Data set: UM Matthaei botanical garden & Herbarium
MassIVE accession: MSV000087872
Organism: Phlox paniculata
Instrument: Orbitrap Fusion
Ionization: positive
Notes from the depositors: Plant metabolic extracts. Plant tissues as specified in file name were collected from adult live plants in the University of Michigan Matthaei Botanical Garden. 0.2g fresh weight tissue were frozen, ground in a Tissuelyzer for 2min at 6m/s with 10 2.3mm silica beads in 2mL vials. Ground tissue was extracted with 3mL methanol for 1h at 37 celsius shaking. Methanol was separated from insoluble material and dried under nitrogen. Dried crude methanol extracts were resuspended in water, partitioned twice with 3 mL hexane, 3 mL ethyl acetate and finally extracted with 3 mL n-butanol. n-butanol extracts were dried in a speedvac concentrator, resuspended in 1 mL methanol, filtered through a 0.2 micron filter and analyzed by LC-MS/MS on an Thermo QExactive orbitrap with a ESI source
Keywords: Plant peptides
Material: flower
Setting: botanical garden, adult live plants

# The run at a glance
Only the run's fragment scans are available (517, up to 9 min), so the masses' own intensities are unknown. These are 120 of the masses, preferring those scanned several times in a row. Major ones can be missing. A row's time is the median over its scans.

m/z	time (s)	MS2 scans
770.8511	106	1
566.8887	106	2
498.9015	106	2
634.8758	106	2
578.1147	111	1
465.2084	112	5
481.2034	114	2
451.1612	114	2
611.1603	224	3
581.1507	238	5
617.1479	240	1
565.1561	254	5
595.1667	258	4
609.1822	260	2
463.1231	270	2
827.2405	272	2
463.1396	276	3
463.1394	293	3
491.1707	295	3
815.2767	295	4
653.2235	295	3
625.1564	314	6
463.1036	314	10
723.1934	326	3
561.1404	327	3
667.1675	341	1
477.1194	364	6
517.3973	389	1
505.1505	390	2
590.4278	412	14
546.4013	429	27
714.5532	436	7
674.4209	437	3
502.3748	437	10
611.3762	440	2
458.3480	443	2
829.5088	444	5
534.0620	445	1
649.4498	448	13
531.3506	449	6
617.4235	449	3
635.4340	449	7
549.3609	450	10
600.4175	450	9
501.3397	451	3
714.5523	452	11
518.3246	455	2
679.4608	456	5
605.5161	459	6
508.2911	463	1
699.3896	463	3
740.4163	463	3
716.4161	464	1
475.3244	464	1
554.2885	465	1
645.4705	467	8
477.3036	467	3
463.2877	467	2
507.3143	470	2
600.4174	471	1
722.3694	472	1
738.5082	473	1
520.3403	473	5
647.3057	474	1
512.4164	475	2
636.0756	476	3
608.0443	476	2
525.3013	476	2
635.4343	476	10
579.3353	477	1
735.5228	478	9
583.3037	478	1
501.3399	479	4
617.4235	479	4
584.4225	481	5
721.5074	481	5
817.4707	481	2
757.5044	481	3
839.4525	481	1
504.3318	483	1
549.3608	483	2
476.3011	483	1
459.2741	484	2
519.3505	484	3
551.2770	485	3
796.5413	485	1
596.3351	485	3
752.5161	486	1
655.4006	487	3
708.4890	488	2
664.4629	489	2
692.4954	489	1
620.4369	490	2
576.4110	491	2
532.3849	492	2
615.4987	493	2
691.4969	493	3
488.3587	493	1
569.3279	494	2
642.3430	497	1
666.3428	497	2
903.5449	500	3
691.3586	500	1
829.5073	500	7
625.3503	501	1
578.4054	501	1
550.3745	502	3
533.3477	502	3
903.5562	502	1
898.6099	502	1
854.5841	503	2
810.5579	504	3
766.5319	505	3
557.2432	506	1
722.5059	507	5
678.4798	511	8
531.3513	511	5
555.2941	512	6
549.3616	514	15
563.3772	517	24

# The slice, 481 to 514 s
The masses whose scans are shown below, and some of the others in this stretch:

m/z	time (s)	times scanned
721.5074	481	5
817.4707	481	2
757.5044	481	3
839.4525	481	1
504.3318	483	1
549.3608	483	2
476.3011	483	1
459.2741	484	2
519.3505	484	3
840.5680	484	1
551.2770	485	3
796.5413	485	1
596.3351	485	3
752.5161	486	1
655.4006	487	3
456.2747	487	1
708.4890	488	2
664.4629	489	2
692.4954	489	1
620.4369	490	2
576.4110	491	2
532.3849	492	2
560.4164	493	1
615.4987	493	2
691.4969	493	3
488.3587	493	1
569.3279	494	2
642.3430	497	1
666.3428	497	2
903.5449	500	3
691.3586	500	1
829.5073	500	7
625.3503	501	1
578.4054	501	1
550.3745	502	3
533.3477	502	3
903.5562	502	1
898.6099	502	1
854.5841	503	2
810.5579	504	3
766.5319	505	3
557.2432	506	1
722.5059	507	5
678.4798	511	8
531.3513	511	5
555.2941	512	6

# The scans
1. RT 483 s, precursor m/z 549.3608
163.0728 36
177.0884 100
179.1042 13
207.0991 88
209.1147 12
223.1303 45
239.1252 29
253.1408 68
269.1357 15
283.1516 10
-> Ranked ion formulas (unconfirmed): C26H54NaO10+ 0.15.

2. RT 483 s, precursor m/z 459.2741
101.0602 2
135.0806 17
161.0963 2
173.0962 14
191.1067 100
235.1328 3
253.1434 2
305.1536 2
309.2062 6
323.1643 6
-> [M+H]+ of C27H38O6, probably CCCCOCCOCC(O)COc1ccc(C(C)(C)c2ccc(OCC3CO3)cc2)cc1. (p = 0.71). Class: Benzene and substituted derivatives.
Structure candidates for C27H38O6 [M+H]+, most likely first: CCCCOCCOCC(O)COc1ccc(C(C)(C)c2ccc(OCC3CO3)cc2)cc1: 71%; other: 29%
Assigned peaks: 135.0806 = C9H11O+; 173.0962 = C12H13O+; 191.1067 = C12H15O2+ from *C(C)(C)c1ccc(OCC2CO2)cc1; 309.2062 = C18H29O4+ from *C(C)(C)c1ccc(OCC(O)COCCOCCCC)cc1

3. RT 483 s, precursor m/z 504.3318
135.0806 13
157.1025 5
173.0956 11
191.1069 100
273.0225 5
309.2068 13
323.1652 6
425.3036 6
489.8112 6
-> Ion C29H46NO6+, likely [M+NH4]+ of C29H42O6; structure open. (p = 0.95). Class: Benzene and substituted derivatives.
Assigned peaks: 135.0806 = C9H11O+; 173.0956 = C12H13O+; 191.1069 = C12H15O2+; 309.2068 = C18H29O4+ (loss of C11H17NO2); 425.3036 = C28H41O3+ (loss of CH5NO3)

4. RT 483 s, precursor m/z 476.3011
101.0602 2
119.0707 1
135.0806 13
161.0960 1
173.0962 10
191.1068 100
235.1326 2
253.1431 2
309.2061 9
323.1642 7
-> Comes out with scan 2, and the two masses fit one molecule, C27H38O6, as [M+H]+ there and [M+NH4]+ here. [M+NH4]+ of C27H38O6, probably CCCCOCCOCC(O)COc1ccc(C(C)(C)c2ccc(OCC3CO3)cc2)cc1. (p = 0.78). Class: Benzene and substituted derivatives.
Structure candidates for C27H38O6 [M+NH4]+, most likely first: CCCCOCCOCC(O)COc1ccc(C(C)(C)c2ccc(OCC3CO3)cc2)cc1: 78%; other: 22%
Assigned peaks: 135.0806 = C9H11O+; 173.0962 = C12H13O+; 191.1068 = C12H15O2+ from *C(C)(C)c1ccc(OCC2CO2)cc1; 309.2061 = C18H29O4+ from *C(C)(C)c1ccc(OCC(O)COCCOCCCC)cc1

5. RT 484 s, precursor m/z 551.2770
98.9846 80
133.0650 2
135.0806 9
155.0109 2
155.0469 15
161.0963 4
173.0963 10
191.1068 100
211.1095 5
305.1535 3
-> Ion C29H44O8P+, likely [M+H]+ of C29H43O8P; structure open. (p = 0.91).
Structure candidates for C29H43O8P [M+H]+, most likely first: CCCCOP(=O)(OCCCC)OCC(O)COc1ccc(C(C)(C)c2ccc(OCC3CO3)cc2)cc1 (in silico): 20%; other: 80%
Assigned peaks: 98.9846 = H4O4P+; 135.0806 = C9H11O+; 155.0469 = C4H12O4P+; 173.0963 = C12H13O+; 191.1068 = C12H15O2+; 211.1095 = C8H20O4P+

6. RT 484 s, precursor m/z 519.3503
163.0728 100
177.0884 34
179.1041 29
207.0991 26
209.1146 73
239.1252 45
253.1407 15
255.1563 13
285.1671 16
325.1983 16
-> No confident match or formula.

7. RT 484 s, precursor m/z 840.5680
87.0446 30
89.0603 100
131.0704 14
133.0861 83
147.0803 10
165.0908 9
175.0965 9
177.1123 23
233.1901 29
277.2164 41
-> Ion C42H82NO15+, likely [M+NH4]+ of C42H78O15; structure open. (p = 0.73).
Assigned peaks: 87.0446 = C4H7O2+; 89.0603 = C4H9O2+; 131.0704 = C6H11O3+; 133.0861 = C6H13O3+; 147.0803 = C10H11O+; 165.0908 = C10H13O2+; 175.0965 = C8H15O4+; 177.1123 = C8H17O4+; 233.1901 = C16H25O+; 277.2164 = C18H29O2+

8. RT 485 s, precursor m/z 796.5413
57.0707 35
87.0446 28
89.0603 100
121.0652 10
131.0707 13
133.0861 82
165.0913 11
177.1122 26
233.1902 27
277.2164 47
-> Ion C40H78NO14+, likely [M+NH4]+ of C40H74O14; structure open. (p = 0.98). Class: Benzene and substituted derivatives.
Structure candidates for C40H74O14 [M+NH4]+, most likely first: Triton X-100.13, CC(C)(C)CC(C)(C)c1ccc(OCCOCCOCCOCCOCCOCCOCCOCCOCCOCCOCCOCCOCCO)cc1: 48%; CCCCCCCCc1ccc(OCCOCCOCCOCCOCCOCCOCCOCCOCCOCCOCCOCCOCCO)cc1: 15%; other: 37%
Assigned peaks: 57.0707 = C4H9+; 87.0446 = C4H7O2+; 89.0603 = C4H9O2+; 121.0652 = C8H9O+; 131.0707 = C6H11O3+; 133.0861 = C6H13O3+; 165.0913 = C10H13O2+; 177.1122 = C8H17O4+; 233.1902 = C16H25O+; 277.2164 = C18H29O2+

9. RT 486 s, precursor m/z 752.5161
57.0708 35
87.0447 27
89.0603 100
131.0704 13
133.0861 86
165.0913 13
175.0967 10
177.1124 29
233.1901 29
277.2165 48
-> [M+NH4]+ of C38H70O13, probably CC(C)(C)CC(C)(C)c1ccc(OCCOCCOCCOCCOCCOCCOCCOCCOCCOCCOCCOCCO)cc1. (p = 0.73). Class: Benzene and substituted derivatives.
Structure candidates for C38H70O13 [M+NH4]+, most likely first: CC(C)(C)CC(C)(C)c1ccc(OCCOCCOCCOCCOCCOCCOCCOCCOCCOCCOCCOCCO)cc1: 73%; CCCCCCCCc1ccc(OCCOCCOCCOCCOCCOCCOCCOCCOCCOCCOCCOCCO)cc1: 4%; other: 23%
Assigned peaks: 57.0708 = C4H9+ from *C(C)(C)C; 87.0447 = C4H7O2+; 89.0603 = C4H9O2+ from *CCOCCO; 131.0704 = C6H11O3+; 133.0861 = C6H13O3+ from *CCOCCOCCO; 165.0913 = C10H13O2+; 175.0967 = C8H15O4+; 177.1124 = C8H17O4+ from *CCOCCOCCOCCO; 233.1901 = C16H25O+ from *CCOc1ccc(C(C)(C)CC(C)(C)C)cc1; 277.2165 = C18H29O2+ from *CCOCCOc1ccc(C(C)(C)CC(C)(C)C)cc1

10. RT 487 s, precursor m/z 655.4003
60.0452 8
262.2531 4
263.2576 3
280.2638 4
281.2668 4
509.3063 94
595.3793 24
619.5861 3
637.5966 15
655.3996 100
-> Mass differences fit C2H4O2 to 595.3793. Fragments with one fitting formula: 60.0452 C2H6NO+.

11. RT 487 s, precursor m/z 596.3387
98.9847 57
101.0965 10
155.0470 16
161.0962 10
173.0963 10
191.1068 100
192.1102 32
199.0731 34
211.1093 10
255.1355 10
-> Ion C31H51NO8P+, likely [M+NH4]+ of C31H47O8P; structure open. (p = 0.72).
Assigned peaks: 98.9847 = H4O4P+; 101.0965 = C6H13O+; 155.0470 = C4H12O4P+; 161.0962 = C11H13O+; 173.0963 = C12H13O+; 191.1068 = C12H15O2+; 199.0731 = C6H16O5P+; 211.1093 = C8H20O4P+; 255.1355 = C10H24O5P+

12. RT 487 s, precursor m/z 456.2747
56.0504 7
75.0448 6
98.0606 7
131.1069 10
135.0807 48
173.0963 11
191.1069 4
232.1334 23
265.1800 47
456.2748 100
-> Ion C27H38NO5+, likely [M+H]+ of C27H37NO5; structure open. (p = 0.87). Class: Benzene and substituted derivatives.
Assigned peaks: 56.0504 = C3H6N+; 75.0448 = C3H7O2+; 98.0606 = C5H8NO+; 131.1069 = C7H15O2+; 135.0807 = C9H11O+; 173.0963 = C12H13O+; 191.1069 = C12H15O2+; 232.1334 = C14H18NO2+; 265.1800 = C16H25O3+ (loss of C11H13NO2); 456.2748 = C27H38NO5+ precursor

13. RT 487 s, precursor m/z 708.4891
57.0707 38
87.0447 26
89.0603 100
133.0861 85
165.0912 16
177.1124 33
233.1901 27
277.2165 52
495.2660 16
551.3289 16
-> [M+NH4]+ of C36H66O12; best candidate, uncertain: Octoxynol-11, CC(C)(C)CC(C)(C)c1ccc(OCCOCCOCCOCCOCCOCCOCCOCCOCCOCCOCCO)cc1. (p = 0.56).
Structure candidates for C36H66O12 [M+NH4]+, most likely first: Octoxynol-11, CC(C)(C)CC(C)(C)c1ccc(OCCOCCOCCOCCOCCOCCOCCOCCOCCOCCOCCO)cc1: 56%; CCCCCCCCc1ccc(OCCOCCOCCOCCOCCOCCOCCOCCOCCOCCOCCO)cc1: 8%; other: 36%
Assigned peaks: 57.0707 = C4H9+; 87.0447 = C4H7O2+; 89.0603 = C4H9O2+; 133.0861 = C6H13O3+; 165.0912 = C10H13O2+; 177.1124 = C8H17O4+; 233.1901 = C16H25O+; 277.2165 = C18H29O2+

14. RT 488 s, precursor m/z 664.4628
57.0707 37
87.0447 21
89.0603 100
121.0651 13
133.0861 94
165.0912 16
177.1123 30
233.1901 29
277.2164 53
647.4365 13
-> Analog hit: Nonoxynol-9 | CCCCCCCCCc1ccc(OCCOCCOCCOCCOCCOCCOCCOCCOCCO)cc1 | [M+NH4]+ | delta +30.0106 | +CH2O. So [M+NH4]+ of C34H62O11. The link is tentative.
Assigned peaks: 57.0707 = C4H9+; 87.0447 = C4H7O2+; 89.0603 = C4H9O2+; 121.0651 = C8H9O+; 133.0861 = C6H13O3+; 165.0912 = C10H13O2+; 177.1123 = C8H17O4+; 277.2164 = C18H29O2+; 647.4365 = C34H63O11+ (loss of NH3)

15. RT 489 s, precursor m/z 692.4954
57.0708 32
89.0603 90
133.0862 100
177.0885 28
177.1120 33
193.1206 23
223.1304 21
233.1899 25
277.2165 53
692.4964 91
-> Ion C36H70NO11+, likely [M+NH4]+ of C36H66O11; structure open. (p = 0.78).
Structure candidates for C36H66O11 [M+NH4]+, most likely first: CCOCCOCCOCCOCCOCCOCCOCCOCCOCCOCCOc1ccc(C(C)(C)CC(C)(C)C)cc1 (in silico): 7%; CCCCCCCCc1ccc(OCCOCCOCCOCCOCCOCCOCCOCCOCCOCCOCC)cc1: 4%; CCCCCCCCCCc1ccc(OCCOCCOCCOCCOCCOCCOCCOCCOCCOCCO)cc1 (in silico): 3%; other: 86%
Assigned peaks: 57.0708 = C4H9+; 89.0603 = C4H9O2+; 133.0862 = C6H13O3+; 177.1120 = C8H17O4+; 233.1899 = C16H25O+; 277.2165 = C18H29O2+; 692.4964 = C36H70NO11+ precursor

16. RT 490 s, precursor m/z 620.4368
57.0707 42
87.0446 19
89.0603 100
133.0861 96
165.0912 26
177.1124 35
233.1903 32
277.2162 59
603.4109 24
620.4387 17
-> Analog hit: Nonoxynol-9 | CCCCCCCCCc1ccc(OCCOCCOCCOCCOCCOCCOCCOCCOCCO)cc1 | [M+NH4]+ | delta -14.0157 | -CH2. Ion C32H62NO10+, neutral C32H58O10. Probably one CH2 fewer (demethylated form or lower homolog); the site is not known. The scaffold is a hypothesis.
Assigned peaks: 57.0707 = C4H9+; 87.0446 = C4H7O2+; 89.0603 = C4H9O2+; 133.0861 = C6H13O3+; 165.0912 = C10H13O2+; 177.1124 = C8H17O4+; 233.1903 = C16H25O+; 277.2162 = C18H29O2+; 603.4109 = C32H59O10+ (loss of NH3); 620.4387 = C32H62NO10+ precursor

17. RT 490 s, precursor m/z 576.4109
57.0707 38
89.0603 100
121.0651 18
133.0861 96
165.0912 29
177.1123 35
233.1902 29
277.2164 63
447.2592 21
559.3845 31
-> [M+NH4]+ of C30H54O9; best candidate, uncertain: Anapoe-X-114, CC(C)(C)CC(C)(C)c1ccc(OCCOCCOCCOCCOCCOCCOCCOCCO)cc1. (p = 0.54).
Structure candidates for C30H54O9 [M+NH4]+, most likely first: Anapoe-X-114, CC(C)(C)CC(C)(C)c1ccc(OCCOCCOCCOCCOCCOCCOCCOCCO)cc1: 54%; CCCCCCCCc1ccc(OCCOCCOCCOCCOCCOCCOCCOCCO)cc1: 11%; other: 35%
Assigned peaks: 57.0707 = C4H9+; 89.0603 = C4H9O2+; 121.0651 = C8H9O+; 133.0861 = C6H13O3+; 165.0912 = C10H13O2+; 177.1123 = C8H17O4+; 233.1902 = C16H25O+; 277.2164 = C18H29O2+; 447.2592 = C22H39O9+ (loss of C8H19N); 559.3845 = C30H55O9+ (loss of NH3)

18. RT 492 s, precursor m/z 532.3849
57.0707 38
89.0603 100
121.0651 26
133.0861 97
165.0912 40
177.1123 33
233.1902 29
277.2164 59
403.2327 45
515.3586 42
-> [M+NH4]+ of C28H50O8, probably CC(C)(C)CC(C)(C)c1ccc(OCCOCCOCCOCCOCCOCCOCCO)cc1. (p = 0.79). Class: Benzene and substituted derivatives.
Structure candidates for C28H50O8 [M+NH4]+, most likely first: CC(C)(C)CC(C)(C)c1ccc(OCCOCCOCCOCCOCCOCCOCCO)cc1: 79%; other: 21%
Assigned peaks: 57.0707 = C4H9+ from *C(C)(C)C; 121.0651 = C8H9O+; 165.0912 = C10H13O2+; 233.1902 = C16H25O+ from *CCOc1ccc(C(C)(C)CC(C)(C)C)cc1; 277.2164 = C18H29O2+ from *CCOCCOc1ccc(C(C)(C)CC(C)(C)C)cc1; 403.2327 = C20H35O8+ from *c1ccc(OCCOCCOCCOCCOCCOCCOCCO)cc1; 515.3586 = C28H51O8+ (loss of NH3)

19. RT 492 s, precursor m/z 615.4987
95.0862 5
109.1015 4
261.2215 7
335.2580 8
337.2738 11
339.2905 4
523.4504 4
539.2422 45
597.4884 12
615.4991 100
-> Composition C39H67O5+; not identified further.

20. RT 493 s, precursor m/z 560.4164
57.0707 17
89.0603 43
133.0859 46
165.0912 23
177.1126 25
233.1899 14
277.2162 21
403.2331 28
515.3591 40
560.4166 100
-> [M+NH4]+ of C30H54O8; best candidate, uncertain: CCOCCOCCOCCOCCOCCOCCOCCOc1ccc(C(C)(C)CC(C)(C)C)cc1. (p = 0.53). Class: Benzene and substituted derivatives.
Structure candidates for C30H54O8 [M+NH4]+, most likely first: CCOCCOCCOCCOCCOCCOCCOCCOc1ccc(C(C)(C)CC(C)(C)C)cc1: 53%; other: 47%
Assigned peaks: 57.0707 = C4H9+; 165.0912 = C10H13O2+; 233.1899 = C16H25O+; 277.2162 = C18H29O2+; 403.2331 = C20H35O8+ (loss of C10H23N); 515.3591 = C28H51O8+ (loss of C2H7N); 560.4166 = C30H58NO8+ precursor

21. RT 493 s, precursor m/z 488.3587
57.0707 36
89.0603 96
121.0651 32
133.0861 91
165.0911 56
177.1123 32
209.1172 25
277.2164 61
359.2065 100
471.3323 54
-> [M+NH4]+ of C26H46O7, probably CC(C)(C)CC(C)(C)c1ccc(OCCOCCOCCOCCOCCOCCO)cc1. (p = 0.78). Class: Benzene and substituted derivatives.
Structure candidates for C26H46O7 [M+NH4]+, most likely first: CC(C)(C)CC(C)(C)c1ccc(OCCOCCOCCOCCOCCOCCO)cc1: 78%; other: 22%
Assigned peaks: 57.0707 = C4H9+ from *C(C)(C)C; 121.0651 = C8H9O+; 165.0911 = C10H13O2+; 209.1172 = C12H17O3+; 359.2065 = C18H31O7+ from *c1ccc(OCCOCCOCCOCCOCCOCCO)cc1; 471.3323 = C26H47O7+ (loss of NH3)

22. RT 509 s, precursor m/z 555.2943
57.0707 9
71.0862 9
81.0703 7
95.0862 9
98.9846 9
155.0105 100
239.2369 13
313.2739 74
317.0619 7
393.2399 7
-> Lipid LPI 16:0 (C25H49O12P, [M+H-H2O]+); chains and positions are not fixed. (p = 0.91).
Assigned peaks: 57.0707 = C4H9+; 71.0862 = C5H11+; 81.0703 = C6H9+; 95.0862 = C7H11+; 98.9846 = H4O4P+; 155.0105 = C3H8O5P+; 239.2369 = C16H31O+; 313.2739 = C19H37O3+; 317.0619 = C9H18O10P+; 393.2399 = C19H38O6P+ (loss of C6H10O5)

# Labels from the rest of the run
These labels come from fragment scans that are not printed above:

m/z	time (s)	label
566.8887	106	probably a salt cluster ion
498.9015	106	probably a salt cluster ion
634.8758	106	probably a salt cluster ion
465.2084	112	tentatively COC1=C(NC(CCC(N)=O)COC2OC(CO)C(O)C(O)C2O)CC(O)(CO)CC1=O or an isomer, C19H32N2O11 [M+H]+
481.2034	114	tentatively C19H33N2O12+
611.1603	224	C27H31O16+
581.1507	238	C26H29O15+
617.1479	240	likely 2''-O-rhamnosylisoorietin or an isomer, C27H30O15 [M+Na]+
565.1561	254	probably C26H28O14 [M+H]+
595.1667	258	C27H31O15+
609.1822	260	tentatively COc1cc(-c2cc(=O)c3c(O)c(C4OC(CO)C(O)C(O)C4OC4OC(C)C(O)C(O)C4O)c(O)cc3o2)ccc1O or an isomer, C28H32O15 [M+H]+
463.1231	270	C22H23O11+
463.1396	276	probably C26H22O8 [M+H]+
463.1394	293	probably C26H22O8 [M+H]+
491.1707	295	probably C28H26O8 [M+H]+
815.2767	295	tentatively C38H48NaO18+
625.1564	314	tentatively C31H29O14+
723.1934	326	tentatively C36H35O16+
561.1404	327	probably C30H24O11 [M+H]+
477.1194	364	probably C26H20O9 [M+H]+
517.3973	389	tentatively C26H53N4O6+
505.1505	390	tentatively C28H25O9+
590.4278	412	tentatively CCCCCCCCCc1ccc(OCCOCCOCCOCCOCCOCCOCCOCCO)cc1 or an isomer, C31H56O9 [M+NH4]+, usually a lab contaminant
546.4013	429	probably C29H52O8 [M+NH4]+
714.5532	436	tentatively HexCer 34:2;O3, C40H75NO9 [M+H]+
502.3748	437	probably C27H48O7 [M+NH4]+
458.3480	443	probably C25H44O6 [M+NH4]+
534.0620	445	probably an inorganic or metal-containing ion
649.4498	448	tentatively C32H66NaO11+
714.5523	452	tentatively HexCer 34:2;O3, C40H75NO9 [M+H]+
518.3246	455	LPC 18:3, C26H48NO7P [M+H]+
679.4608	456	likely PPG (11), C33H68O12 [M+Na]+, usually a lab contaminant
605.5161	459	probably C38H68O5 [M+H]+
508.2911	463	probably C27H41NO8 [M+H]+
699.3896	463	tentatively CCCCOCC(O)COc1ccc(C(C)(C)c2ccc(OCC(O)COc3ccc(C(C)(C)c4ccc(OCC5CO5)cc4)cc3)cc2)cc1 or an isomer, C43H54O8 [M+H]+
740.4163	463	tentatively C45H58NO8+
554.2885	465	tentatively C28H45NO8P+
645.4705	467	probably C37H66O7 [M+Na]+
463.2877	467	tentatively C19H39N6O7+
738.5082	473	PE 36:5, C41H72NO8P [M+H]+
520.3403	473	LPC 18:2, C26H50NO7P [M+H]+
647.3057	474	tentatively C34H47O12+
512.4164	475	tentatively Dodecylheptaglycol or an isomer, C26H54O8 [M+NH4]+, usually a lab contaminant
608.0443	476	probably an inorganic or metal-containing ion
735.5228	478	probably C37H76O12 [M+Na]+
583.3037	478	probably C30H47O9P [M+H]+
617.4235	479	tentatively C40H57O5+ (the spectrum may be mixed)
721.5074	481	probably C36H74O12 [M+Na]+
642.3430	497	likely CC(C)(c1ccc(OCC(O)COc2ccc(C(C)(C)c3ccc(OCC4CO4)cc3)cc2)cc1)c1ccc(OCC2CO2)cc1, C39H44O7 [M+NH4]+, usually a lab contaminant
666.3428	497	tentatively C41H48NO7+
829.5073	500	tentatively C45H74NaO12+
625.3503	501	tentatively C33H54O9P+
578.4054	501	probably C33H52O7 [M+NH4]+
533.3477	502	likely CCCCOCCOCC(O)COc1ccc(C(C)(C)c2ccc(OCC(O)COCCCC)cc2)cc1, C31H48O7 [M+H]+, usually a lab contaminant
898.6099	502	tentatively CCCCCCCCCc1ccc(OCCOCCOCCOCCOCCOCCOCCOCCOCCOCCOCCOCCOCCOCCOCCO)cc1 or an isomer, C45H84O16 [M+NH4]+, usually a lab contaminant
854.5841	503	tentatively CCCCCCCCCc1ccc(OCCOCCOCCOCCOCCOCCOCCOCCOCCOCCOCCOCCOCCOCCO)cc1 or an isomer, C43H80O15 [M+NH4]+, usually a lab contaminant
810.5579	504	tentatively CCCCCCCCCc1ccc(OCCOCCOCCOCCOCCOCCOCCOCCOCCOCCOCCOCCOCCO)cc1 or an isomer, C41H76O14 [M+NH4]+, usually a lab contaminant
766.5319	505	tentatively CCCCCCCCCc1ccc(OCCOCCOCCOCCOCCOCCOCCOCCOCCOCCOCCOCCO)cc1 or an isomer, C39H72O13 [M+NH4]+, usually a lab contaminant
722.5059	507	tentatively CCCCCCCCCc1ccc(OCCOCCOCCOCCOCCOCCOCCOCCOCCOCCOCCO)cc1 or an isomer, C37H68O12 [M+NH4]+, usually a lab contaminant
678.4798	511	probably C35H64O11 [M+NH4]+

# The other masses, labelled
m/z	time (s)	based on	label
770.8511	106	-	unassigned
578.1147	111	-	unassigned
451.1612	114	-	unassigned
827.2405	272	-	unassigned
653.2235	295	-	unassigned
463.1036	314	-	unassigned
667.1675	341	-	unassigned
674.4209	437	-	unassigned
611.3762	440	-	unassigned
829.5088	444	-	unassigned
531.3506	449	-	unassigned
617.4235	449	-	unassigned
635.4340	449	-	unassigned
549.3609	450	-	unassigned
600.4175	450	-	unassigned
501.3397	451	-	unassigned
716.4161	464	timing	probably [M+NH4]+ of the molecule that gives 699.3896 (C43H54O8)
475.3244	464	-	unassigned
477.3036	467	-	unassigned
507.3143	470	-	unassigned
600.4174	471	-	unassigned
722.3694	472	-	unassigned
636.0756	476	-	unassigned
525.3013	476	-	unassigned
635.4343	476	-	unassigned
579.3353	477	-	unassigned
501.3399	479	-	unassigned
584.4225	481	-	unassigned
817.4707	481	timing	probably [M+K]+ of the molecule that gives 796.5413 (C40H74O14), in a PEG-type series, so probably a contaminant
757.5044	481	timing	probably [M+2Na-H]+ of the molecule that gives 735.5228 (C37H76O12)
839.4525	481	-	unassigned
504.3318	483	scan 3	probably C29H42O6 [M+NH4]+
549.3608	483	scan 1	unassigned
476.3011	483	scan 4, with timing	probably [M+NH4]+ of the molecule that gives 459.2741 (C27H38O6), usually a lab contaminant
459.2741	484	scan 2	likely CCCCOCCOCC(O)COc1ccc(C(C)(C)c2ccc(OCC3CO3)cc2)cc1, C27H38O6 [M+H]+, usually a lab contaminant
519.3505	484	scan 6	unassigned
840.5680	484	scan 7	probably C42H78O15 [M+NH4]+, in a PEG-type series, so probably a contaminant
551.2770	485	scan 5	probably C29H43O8P [M+H]+
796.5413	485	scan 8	probably C40H74O14 [M+NH4]+, in a PEG-type series, so probably a contaminant
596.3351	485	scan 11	probably C31H47O8P [M+NH4]+
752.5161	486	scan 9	likely CC(C)(C)CC(C)(C)c1ccc(OCCOCCOCCOCCOCCOCCOCCOCCOCCOCCOCCOCCO)cc1, C38H70O13 [M+NH4]+, usually a lab contaminant
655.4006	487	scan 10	unassigned
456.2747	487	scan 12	probably C27H37NO5 [M+H]+
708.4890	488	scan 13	tentatively Octoxynol-11, C36H66O12 [M+NH4]+, usually a lab contaminant
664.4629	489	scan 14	probably C34H62O11 [M+NH4]+, in a PEG-type series, so probably a contaminant
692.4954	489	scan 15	probably C36H66O11 [M+NH4]+
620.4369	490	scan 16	probably C32H58O10 [M+NH4]+, in a PEG-type series, so probably a contaminant
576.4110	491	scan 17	tentatively Anapoe-X-114, C30H54O9 [M+NH4]+, usually a lab contaminant
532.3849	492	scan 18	likely CC(C)(C)CC(C)(C)c1ccc(OCCOCCOCCOCCOCCOCCOCCO)cc1, C28H50O8 [M+NH4]+, usually a lab contaminant
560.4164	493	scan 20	tentatively CCOCCOCCOCCOCCOCCOCCOCCOc1ccc(C(C)(C)CC(C)(C)C)cc1, C30H54O8 [M+NH4]+, usually a lab contaminant
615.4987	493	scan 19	probably C39H67O5+
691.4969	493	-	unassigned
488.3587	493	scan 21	likely CC(C)(C)CC(C)(C)c1ccc(OCCOCCOCCOCCOCCOCCO)cc1, C26H46O7 [M+NH4]+, usually a lab contaminant
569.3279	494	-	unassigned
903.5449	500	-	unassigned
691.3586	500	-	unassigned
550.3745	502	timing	probably [M+NH4]+ of the molecule that gives 533.3477 (C31H48O7), usually a lab contaminant
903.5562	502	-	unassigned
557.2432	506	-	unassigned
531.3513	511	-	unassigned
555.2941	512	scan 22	LPI 16:0, C25H49O12P [M+H-H2O]+
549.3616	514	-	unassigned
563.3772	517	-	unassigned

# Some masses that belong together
- At 463 s, 2 masses probably come from one molecule, tentatively CCCCOCC(O)COc1ccc(C(C)(C)c2ccc(OCC(O)COc3ccc(C(C)(C)c4ccc(OCC5CO5)cc4)cc3)cc2)cc1 or an isomer (C43H54O8): 699.3896 [M+H]+ and 716.4161 [M+NH4]+.
- At 478 s, 2 masses probably come from one molecule, C37H76O12: 735.5228 [M+Na]+ and 757.5044 [M+2Na-H]+.
- At 484 s, 2 masses probably come from one molecule, likely CCCCOCCOCC(O)COc1ccc(C(C)(C)c2ccc(OCC3CO3)cc2)cc1 (C27H38O6), usually a lab contaminant: 459.2741 [M+H]+ and 476.3011 [M+NH4]+.
- At 485 s, 2 masses probably come from one molecule, C40H74O14, in a PEG-type series, so probably a contaminant: 796.5413 [M+NH4]+ and 817.4707 [M+K]+.
- At 502 s, 2 masses probably come from one molecule, likely CCCCOCCOCC(O)COc1ccc(C(C)(C)c2ccc(OCC(O)COCCCC)cc2)cc1 (C31H48O7), usually a lab contaminant: 533.3477 [M+H]+ and 550.3745 [M+NH4]+.